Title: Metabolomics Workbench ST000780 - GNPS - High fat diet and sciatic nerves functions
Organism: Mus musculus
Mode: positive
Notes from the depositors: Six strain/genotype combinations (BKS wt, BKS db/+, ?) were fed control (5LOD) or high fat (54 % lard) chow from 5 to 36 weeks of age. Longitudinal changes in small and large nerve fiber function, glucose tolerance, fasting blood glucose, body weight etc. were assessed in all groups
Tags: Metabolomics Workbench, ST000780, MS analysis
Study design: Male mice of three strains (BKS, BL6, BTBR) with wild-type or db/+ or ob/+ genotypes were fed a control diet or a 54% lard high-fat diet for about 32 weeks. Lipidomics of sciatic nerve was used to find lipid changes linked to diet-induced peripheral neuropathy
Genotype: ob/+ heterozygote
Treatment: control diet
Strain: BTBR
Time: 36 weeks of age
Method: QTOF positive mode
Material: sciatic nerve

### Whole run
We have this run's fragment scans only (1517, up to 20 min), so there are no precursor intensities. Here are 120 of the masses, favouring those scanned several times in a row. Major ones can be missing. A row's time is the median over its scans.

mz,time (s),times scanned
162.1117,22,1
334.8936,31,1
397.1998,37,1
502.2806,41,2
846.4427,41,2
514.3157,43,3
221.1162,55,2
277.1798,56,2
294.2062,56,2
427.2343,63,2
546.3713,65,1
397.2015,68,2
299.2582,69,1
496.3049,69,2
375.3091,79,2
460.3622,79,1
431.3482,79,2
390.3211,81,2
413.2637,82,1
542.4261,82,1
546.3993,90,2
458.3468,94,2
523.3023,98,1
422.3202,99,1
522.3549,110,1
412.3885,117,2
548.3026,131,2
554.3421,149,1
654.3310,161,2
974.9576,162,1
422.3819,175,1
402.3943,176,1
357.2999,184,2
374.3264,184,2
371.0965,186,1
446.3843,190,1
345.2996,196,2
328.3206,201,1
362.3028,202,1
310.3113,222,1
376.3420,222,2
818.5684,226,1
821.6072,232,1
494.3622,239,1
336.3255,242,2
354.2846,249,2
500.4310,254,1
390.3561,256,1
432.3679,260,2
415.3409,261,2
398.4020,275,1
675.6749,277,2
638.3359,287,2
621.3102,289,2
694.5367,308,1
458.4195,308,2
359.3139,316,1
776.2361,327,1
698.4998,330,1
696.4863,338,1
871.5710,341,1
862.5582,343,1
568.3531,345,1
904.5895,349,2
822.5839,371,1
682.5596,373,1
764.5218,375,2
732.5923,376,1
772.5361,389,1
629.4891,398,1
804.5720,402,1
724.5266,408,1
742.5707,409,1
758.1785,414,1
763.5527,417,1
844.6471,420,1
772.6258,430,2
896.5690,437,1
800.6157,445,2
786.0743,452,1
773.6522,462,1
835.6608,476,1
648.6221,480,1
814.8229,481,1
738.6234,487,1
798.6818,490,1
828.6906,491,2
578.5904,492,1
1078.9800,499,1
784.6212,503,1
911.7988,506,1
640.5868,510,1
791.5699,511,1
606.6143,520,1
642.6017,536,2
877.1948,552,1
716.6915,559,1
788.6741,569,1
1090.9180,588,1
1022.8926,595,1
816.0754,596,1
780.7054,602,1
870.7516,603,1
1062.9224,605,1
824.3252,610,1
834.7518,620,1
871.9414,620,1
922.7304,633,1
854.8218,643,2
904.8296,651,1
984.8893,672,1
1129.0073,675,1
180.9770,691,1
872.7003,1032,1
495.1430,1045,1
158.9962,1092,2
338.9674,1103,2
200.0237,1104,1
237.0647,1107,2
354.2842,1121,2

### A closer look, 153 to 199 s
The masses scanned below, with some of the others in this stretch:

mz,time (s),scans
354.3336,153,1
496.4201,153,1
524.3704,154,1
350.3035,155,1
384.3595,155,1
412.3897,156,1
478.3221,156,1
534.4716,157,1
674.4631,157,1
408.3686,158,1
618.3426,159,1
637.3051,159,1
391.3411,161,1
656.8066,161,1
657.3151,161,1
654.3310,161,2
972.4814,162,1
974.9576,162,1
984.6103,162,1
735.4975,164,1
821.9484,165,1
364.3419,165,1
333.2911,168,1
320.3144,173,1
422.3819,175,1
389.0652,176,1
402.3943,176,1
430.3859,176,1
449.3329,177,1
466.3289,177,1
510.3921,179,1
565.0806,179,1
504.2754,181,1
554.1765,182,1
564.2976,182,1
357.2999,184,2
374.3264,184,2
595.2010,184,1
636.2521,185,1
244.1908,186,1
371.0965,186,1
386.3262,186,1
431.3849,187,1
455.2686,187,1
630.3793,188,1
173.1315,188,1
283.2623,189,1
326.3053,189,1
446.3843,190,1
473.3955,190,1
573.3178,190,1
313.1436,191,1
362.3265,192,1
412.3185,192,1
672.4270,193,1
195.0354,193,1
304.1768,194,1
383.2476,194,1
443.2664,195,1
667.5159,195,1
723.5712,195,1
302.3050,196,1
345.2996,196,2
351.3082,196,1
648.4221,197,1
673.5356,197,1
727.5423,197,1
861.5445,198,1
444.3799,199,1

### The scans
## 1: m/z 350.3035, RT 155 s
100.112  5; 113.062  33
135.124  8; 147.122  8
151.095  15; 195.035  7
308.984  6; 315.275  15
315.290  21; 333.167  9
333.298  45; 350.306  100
Tentative composition C22H40NO2+. This scan alone may not settle the call.

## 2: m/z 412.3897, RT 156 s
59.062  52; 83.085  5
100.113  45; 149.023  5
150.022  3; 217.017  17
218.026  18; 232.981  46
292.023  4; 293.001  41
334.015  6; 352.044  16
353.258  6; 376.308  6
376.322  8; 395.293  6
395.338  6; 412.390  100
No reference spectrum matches. No formula scored well. Low-mass fragments fit 100.113 C6H14N+, 83.085 C6H11+.

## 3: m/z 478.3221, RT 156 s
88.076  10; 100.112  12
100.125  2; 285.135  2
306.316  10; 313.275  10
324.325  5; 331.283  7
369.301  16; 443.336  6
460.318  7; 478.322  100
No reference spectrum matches. No formula scored well. Low-mass fragments fit 100.112 C6H14N+, 88.076 C4H10NO+.

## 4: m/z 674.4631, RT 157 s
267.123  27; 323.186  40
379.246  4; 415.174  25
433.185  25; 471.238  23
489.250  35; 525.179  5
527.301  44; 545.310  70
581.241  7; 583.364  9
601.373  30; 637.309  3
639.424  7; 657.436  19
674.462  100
[M+NH4]+ of C39H60O8, probably CC(C)(C)c1cc(CCC(=O)OCC(CO)(CO)COC(=O)CCc2cc(C(C)(C)C)c(O)c(C(C)(C)C)c2)cc(C(C)(C)C)c1O. Confidence 0.71.
Structure candidates for C39H60O8 [M+NH4]+, most likely first: CC(C)(C)c1cc(CCC(=O)OCC(CO)(CO)COC(=O)CCc2cc(C(C)(C)C)c(O)c(C(C)(C)C)c2)cc(C(C)(C)C)c1O, p=71%; not listed, p=29%
Peak assignments: 267.123 C14H19O5+; 323.186 C18H27O5+; 379.246 C22H35O5+; 433.185 C23H29O8+; 489.250 C27H37O8+; 545.310 C31H45O8+; 601.373 C35H53O8+; 639.424 C39H59O7+; 657.436 C39H61O8+; 674.462 C39H64NO8+ precursor

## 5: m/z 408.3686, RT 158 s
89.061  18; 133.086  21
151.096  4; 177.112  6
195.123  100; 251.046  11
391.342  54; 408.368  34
Tentatively 2-[2-[2-(2-tetradecoxyethoxy)ethoxy]ethoxy]ethanol, CCCCCCCCCCCCCCOCCOCCOCCOCCO or a related isomer (C22H46O5, [M+NH4]+). Confidence 0.51.
Peak assignments: 151.096 C6H15O4+; 195.123 C8H19O5+; 391.342 C22H47O5+; 408.368 C22H50NO5+ precursor

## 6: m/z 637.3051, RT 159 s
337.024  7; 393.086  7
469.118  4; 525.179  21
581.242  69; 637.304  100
Tentative composition C33H51O8P2+. This ion alone may not settle the call. Confidence 0.74.
Peak assignments: 393.086 C15H23O8P2+; 469.118 C21H27O8P2+; 525.179 C25H35O8P2+; 581.242 C29H43O8P2+; 637.304 C33H51O8P2+ precursor

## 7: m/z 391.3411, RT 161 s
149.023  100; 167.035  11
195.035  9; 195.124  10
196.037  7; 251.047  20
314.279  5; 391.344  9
Comes out with scan 5, and the two masses fit one molecule, C22H46O5, as [M+NH4]+ there and [M+H]+ here. That would make the ion C22H47O5+.

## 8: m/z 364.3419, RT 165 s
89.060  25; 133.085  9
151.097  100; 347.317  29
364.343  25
Likely 2-[2-(2-tetradecoxyethoxy)ethoxy]ethanol, CCCCCCCCCCCCCCOCCOCCOCCO or a close isomer (C20H42O4, [M+NH4]+). Confidence 0.72.
Peak assignments: 151.097 C6H15O4+; 347.317 C20H43O4+; 364.343 C20H46NO4+ precursor

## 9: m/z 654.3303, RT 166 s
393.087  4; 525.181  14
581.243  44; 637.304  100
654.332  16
Tentatively CC(C)(C)c1ccc(OP2(=O)OCC3(CO2)COP(=O)(Oc2ccc(C(C)(C)C)cc2C(C)(C)C)OC3)c(C(C)(C)C)c1 (C33H50O8P2, [M+NH4]+). Confidence 0.63.
Structure candidates for C33H50O8P2 [M+NH4]+, most likely first: CC(C)(C)c1ccc(OP2(=O)OCC3(CO2)COP(=O)(Oc2ccc(C(C)(C)C)cc2C(C)(C)C)OC3)c(C(C)(C)C)c1, p=63%; not listed, p=37%
Peak assignments: 393.087 C15H23O8P2+; 525.181 C25H35O8P2+; 581.243 C29H43O8P2+; 637.304 C33H51O8P2+; 654.332 C33H54NO8P2+ precursor

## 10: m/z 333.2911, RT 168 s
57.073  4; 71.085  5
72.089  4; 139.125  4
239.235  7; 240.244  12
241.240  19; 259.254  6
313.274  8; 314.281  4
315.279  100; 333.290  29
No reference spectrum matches. Tentative formulas, best first: C21H37N2O+ 0.63. The first would be C21H36N2O as [M+H]+. If C21H37N2O+: assigned product ions: 315.279 C21H35N2+, 71.085 C5H11+.

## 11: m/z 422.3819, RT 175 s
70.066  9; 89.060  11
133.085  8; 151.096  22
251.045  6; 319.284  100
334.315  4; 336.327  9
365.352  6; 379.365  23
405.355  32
Likely formula C23H48O5 ([M+NH4]+, ion C23H52NO5+). Confidence 0.94.
Peak assignments: 151.096 C6H15O4+; 319.284 C18H39O4+; 336.327 C22H42NO+; 405.355 C23H49O5+

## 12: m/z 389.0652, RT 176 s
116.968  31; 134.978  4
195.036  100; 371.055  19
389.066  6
Possibly a dimer of the ion at 195.036. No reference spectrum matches. Tentative formulas, best first: C13H18N4O6PS+ 0.08. Precursor loses H2O to 371.055.

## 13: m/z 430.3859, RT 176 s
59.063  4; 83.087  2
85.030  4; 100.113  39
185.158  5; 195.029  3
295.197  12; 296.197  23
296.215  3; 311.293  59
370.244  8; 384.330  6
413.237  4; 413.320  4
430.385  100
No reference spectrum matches. No formula scored well. Low-mass fragments fit 100.113 C6H14N+, 85.030 C4H5O2+.

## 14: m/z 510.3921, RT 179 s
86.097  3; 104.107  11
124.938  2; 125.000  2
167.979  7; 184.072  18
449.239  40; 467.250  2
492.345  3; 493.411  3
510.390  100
Ion formula C26H57NO6P+; adduct and structure open.

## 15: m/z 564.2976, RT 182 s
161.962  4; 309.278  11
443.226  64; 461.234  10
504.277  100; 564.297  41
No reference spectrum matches. Tentative formulas, best first: C30H46NO7S+ 0.19. Precursor loses C2H4O2 to 504.277.

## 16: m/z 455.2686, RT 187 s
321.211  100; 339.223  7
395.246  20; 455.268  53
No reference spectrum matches. Tentative formulas, best first: C30H35N2O2+ 0.30.

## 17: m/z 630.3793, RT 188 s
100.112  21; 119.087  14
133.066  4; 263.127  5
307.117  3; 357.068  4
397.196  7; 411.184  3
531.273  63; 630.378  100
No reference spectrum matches. No formula scored well. Low-mass fragments fit 119.087 C9H11+, 100.112 C6H14N+.

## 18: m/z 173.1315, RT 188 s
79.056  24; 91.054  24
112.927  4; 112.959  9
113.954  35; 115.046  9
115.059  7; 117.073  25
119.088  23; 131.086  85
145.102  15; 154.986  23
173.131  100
Tentative composition C13H17+. This scan alone may not settle the call. Confidence 0.86.
Peak assignments: 79.056 C6H7+; 91.054 C7H7+; 131.086 C10H11+; 145.102 C11H13+; 173.131 C13H17+ precursor

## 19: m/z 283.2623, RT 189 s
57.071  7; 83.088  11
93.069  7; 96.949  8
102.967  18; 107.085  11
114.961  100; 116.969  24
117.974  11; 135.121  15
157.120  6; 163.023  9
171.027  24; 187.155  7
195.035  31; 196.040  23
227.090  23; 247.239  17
Ion formula C18H35O2+; adduct and structure open. Some main peaks are unassigned, so the spectrum may be mixed.

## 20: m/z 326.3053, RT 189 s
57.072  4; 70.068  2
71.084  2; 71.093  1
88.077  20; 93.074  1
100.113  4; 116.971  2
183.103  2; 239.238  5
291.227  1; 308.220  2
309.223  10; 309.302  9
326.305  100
Ion formula C20H40NO2+; adduct and structure open. This scan alone may not settle the call. Confidence 0.98.
Structure candidates, most likely first: Sclareol, C=CC(C)(O)CCC1C(C)(O)CCC2C(C)(C)CCCC21C as [M+NH4]+, p=16%; 2-amino-1-ethoxyoctadeca-4,8-dien-3-ol, CCCCCCCCCC=CCCC=CC(O)C(N)COCC as [M+H]+, p=5%; N-(3-oxobutyl)hexadecanamide, CCCCCCCCCCCCCCCC(=O)NCCC(C)=O as [M+H]+, p=3%; not listed, p=76%
Peak assignments: 71.084 C5H11+; 88.077 C4H10NO+; 100.113 C6H14N+; 239.238 C16H31O+; 326.305 C20H40NO2+ precursor

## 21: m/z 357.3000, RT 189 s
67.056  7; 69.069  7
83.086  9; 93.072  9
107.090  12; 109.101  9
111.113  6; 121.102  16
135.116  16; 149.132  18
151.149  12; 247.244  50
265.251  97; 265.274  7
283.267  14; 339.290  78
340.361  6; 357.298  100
Ion formula C21H41O4+; adduct and structure open. Confidence 1.00. Class: Glycerolipids.
Peak assignments: 69.069 C5H9+; 83.086 C6H11+; 109.101 C8H13+; 121.102 C9H13+; 135.116 C10H15+; 149.132 C11H17+; 151.149 C11H19+; 247.244 C18H31+; 265.251 C18H33O+; 339.290 C21H39O3+; 357.298 C21H41O4+ precursor

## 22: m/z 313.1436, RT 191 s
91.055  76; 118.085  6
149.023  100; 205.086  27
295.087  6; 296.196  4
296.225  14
Likely Benzyl butyl phthalate, CCCCOC(=O)c1ccccc1C(=O)OCc1ccccc1 or a close isomer (C19H20O4, [M+H]+). Confidence 0.79.
Structure candidates for C19H20O4 [M+H]+, most likely first: Benzyl butyl phthalate, CCCCOC(=O)c1ccccc1C(=O)OCc1ccccc1, p=44%; not listed, p=56%
Peak assignments: 91.055 C7H7+; 149.023 C8H5O3+; 205.086 C12H13O3+

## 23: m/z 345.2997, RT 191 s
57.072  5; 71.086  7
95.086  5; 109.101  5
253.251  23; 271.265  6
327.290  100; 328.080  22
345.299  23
Ion formula C20H41O4+; adduct and structure open. Confidence 1.00.
Peak assignments: 71.086 C5H11+; 95.086 C7H11+; 109.101 C8H13+; 253.251 C17H33O+; 271.265 C17H35O2+; 327.290 C20H39O3+; 345.299 C20H41O4+ precursor

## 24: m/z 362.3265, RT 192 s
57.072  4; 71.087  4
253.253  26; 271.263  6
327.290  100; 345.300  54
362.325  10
Likely the lipid MG 17:0 (C20H40O4, [M+NH4]+). Confidence 0.83.
Peak assignments: 71.087 C5H11+; 253.253 C17H33O+; 271.263 C17H35O2+; 327.290 C20H39O3+; 345.300 C20H41O4+; 362.325 C20H44NO4+ precursor

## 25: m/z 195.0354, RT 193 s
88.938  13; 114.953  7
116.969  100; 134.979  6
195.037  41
Reads as inorganic or metal-containing ion. Confidence 0.80.

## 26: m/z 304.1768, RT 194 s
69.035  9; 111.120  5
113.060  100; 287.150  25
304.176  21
Tentative composition C14H26NO6+. Confidence 0.74.
Peak assignments: 113.060 C6H9O2+; 287.150 C14H23O6+; 304.176 C14H26NO6+ precursor

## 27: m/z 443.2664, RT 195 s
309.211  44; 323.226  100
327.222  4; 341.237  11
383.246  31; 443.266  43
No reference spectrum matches. Tentative formulas, best first: C21H39N4O4S+ 0.10. Precursor loses C2H4O2 to 383.246.

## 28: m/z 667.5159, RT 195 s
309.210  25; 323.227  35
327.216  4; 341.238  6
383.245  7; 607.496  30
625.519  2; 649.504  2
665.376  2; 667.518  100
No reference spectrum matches. Tentative formulas, best first: C38H72N2O5P+ 0.16. Precursor loses C2H4O2 to 607.496.

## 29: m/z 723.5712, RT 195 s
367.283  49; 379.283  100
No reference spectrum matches. Tentative formulas, best first: C43H79O8+ 0.24.

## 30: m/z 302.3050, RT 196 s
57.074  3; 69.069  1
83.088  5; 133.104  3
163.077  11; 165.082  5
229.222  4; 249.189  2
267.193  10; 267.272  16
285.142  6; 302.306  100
Tentative composition C18H40NO2+. This scan alone may not settle the call.

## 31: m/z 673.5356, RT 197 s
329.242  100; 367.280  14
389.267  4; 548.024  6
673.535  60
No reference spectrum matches. Tentative formulas, best first: C37H73N2O8+ 0.08.

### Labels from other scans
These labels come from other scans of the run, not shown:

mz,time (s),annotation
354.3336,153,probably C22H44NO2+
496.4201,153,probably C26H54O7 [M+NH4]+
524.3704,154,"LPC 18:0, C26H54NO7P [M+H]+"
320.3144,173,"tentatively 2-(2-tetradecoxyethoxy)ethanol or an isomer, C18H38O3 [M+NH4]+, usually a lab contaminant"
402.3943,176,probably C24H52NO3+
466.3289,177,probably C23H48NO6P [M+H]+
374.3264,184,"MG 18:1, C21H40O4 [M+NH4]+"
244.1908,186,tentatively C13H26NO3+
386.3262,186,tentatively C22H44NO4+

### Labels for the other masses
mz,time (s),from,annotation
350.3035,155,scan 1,tentatively C22H40NO2+
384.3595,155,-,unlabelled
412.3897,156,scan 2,unlabelled
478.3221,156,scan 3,unlabelled
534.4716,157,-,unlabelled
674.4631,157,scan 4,"likely CC(C)(C)c1cc(CCC(=O)OCC(CO)(CO)COC(=O)CCc2cc(C(C)(C)C)c(O)c(C(C)(C)C)c2)cc(C(C)(C)C)c1O, C39H60O8 [M+NH4]+, usually a lab contaminant"
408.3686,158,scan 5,"tentatively 2-[2-[2-(2-tetradecoxyethoxy)ethoxy]ethoxy]ethanol or an isomer, C22H46O5 [M+NH4]+, usually a lab contaminant"
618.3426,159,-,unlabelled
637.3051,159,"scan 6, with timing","probably [M+H]+ of the molecule that gives 654.3310 (C33H50O8P2), usually a lab contaminant"
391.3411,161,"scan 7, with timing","probably [M+H]+ of the molecule that gives 408.3686 (C22H46O5), usually a lab contaminant"
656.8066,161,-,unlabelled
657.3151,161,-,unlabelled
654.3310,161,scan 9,"tentatively CC(C)(C)c1ccc(OP2(=O)OCC3(CO2)COP(=O)(Oc2ccc(C(C)(C)C)cc2C(C)(C)C)OC3)c(C(C)(C)C)c1, C33H50O8P2 [M+NH4]+, usually a lab contaminant"
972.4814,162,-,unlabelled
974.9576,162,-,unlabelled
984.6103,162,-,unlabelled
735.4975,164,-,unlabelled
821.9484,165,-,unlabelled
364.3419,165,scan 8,"likely 2-[2-(2-tetradecoxyethoxy)ethoxy]ethanol or an isomer, C20H42O4 [M+NH4]+, usually a lab contaminant"
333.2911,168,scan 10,unlabelled
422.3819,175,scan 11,probably C23H48O5 [M+NH4]+
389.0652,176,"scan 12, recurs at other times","unlabelled (perhaps background, or a peak's tail)"
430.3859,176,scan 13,unlabelled
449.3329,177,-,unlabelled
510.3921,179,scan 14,probably C26H57NO6P+
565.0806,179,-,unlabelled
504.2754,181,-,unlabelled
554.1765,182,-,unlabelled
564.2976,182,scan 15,unlabelled
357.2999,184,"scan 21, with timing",probably [M+H]+ of the molecule that gives 374.3264 (MG 18:1)
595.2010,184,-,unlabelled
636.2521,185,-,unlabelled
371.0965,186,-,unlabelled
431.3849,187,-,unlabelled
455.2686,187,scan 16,unlabelled
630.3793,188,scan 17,unlabelled
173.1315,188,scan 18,tentatively C13H17+
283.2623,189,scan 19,probably C18H35O2+ (the spectrum may be mixed)
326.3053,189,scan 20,probably C20H40NO2+
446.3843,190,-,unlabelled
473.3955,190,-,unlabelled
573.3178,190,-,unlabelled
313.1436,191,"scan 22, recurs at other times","likely Benzyl butyl phthalate or an isomer, C19H20O4 [M+H]+, usually a lab contaminant (perhaps background, or a peak's tail)"
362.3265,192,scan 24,"likely MG 17:0, C20H40O4 [M+NH4]+"
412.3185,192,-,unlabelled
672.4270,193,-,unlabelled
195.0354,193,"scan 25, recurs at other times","probably an inorganic or metal-containing ion (perhaps background, or a peak's tail)"
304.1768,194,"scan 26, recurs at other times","tentatively C14H26NO6+ (perhaps background, or a peak's tail)"
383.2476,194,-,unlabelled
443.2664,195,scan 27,unlabelled
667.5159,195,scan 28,unlabelled
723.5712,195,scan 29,unlabelled
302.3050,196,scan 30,tentatively C18H40NO2+
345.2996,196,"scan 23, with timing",probably [M+H]+ of the molecule that gives 362.3265 (likely MG 17:0)
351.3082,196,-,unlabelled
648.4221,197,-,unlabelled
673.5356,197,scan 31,unlabelled
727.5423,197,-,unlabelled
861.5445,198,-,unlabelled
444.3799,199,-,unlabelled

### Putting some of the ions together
- At 158 s, 2 masses probably come from one molecule, tentatively 2-[2-[2-(2-tetradecoxyethoxy)ethoxy]ethoxy]ethanol or an isomer (C22H46O5), usually a lab contaminant: 408.3686 [M+NH4]+ and 391.3411 [M+H]+.
- At 161 s, 2 masses probably come from one molecule, tentatively CC(C)(C)c1ccc(OP2(=O)OCC3(CO2)COP(=O)(Oc2ccc(C(C)(C)C)cc2C(C)(C)C)OC3)c(C(C)(C)C)c1 (C33H50O8P2), usually a lab contaminant: 654.3310 [M+NH4]+ and 637.3051 [M+H]+.
- At 184 s, 2 masses probably come from one molecule, MG 18:1 (C21H40O4): 374.3264 [M+NH4]+ and 357.2999 [M+H]+.
- At 192 s, 2 masses probably come from one molecule, likely MG 17:0 (C20H40O4): 362.3265 [M+NH4]+ and 345.2996 [M+H]+.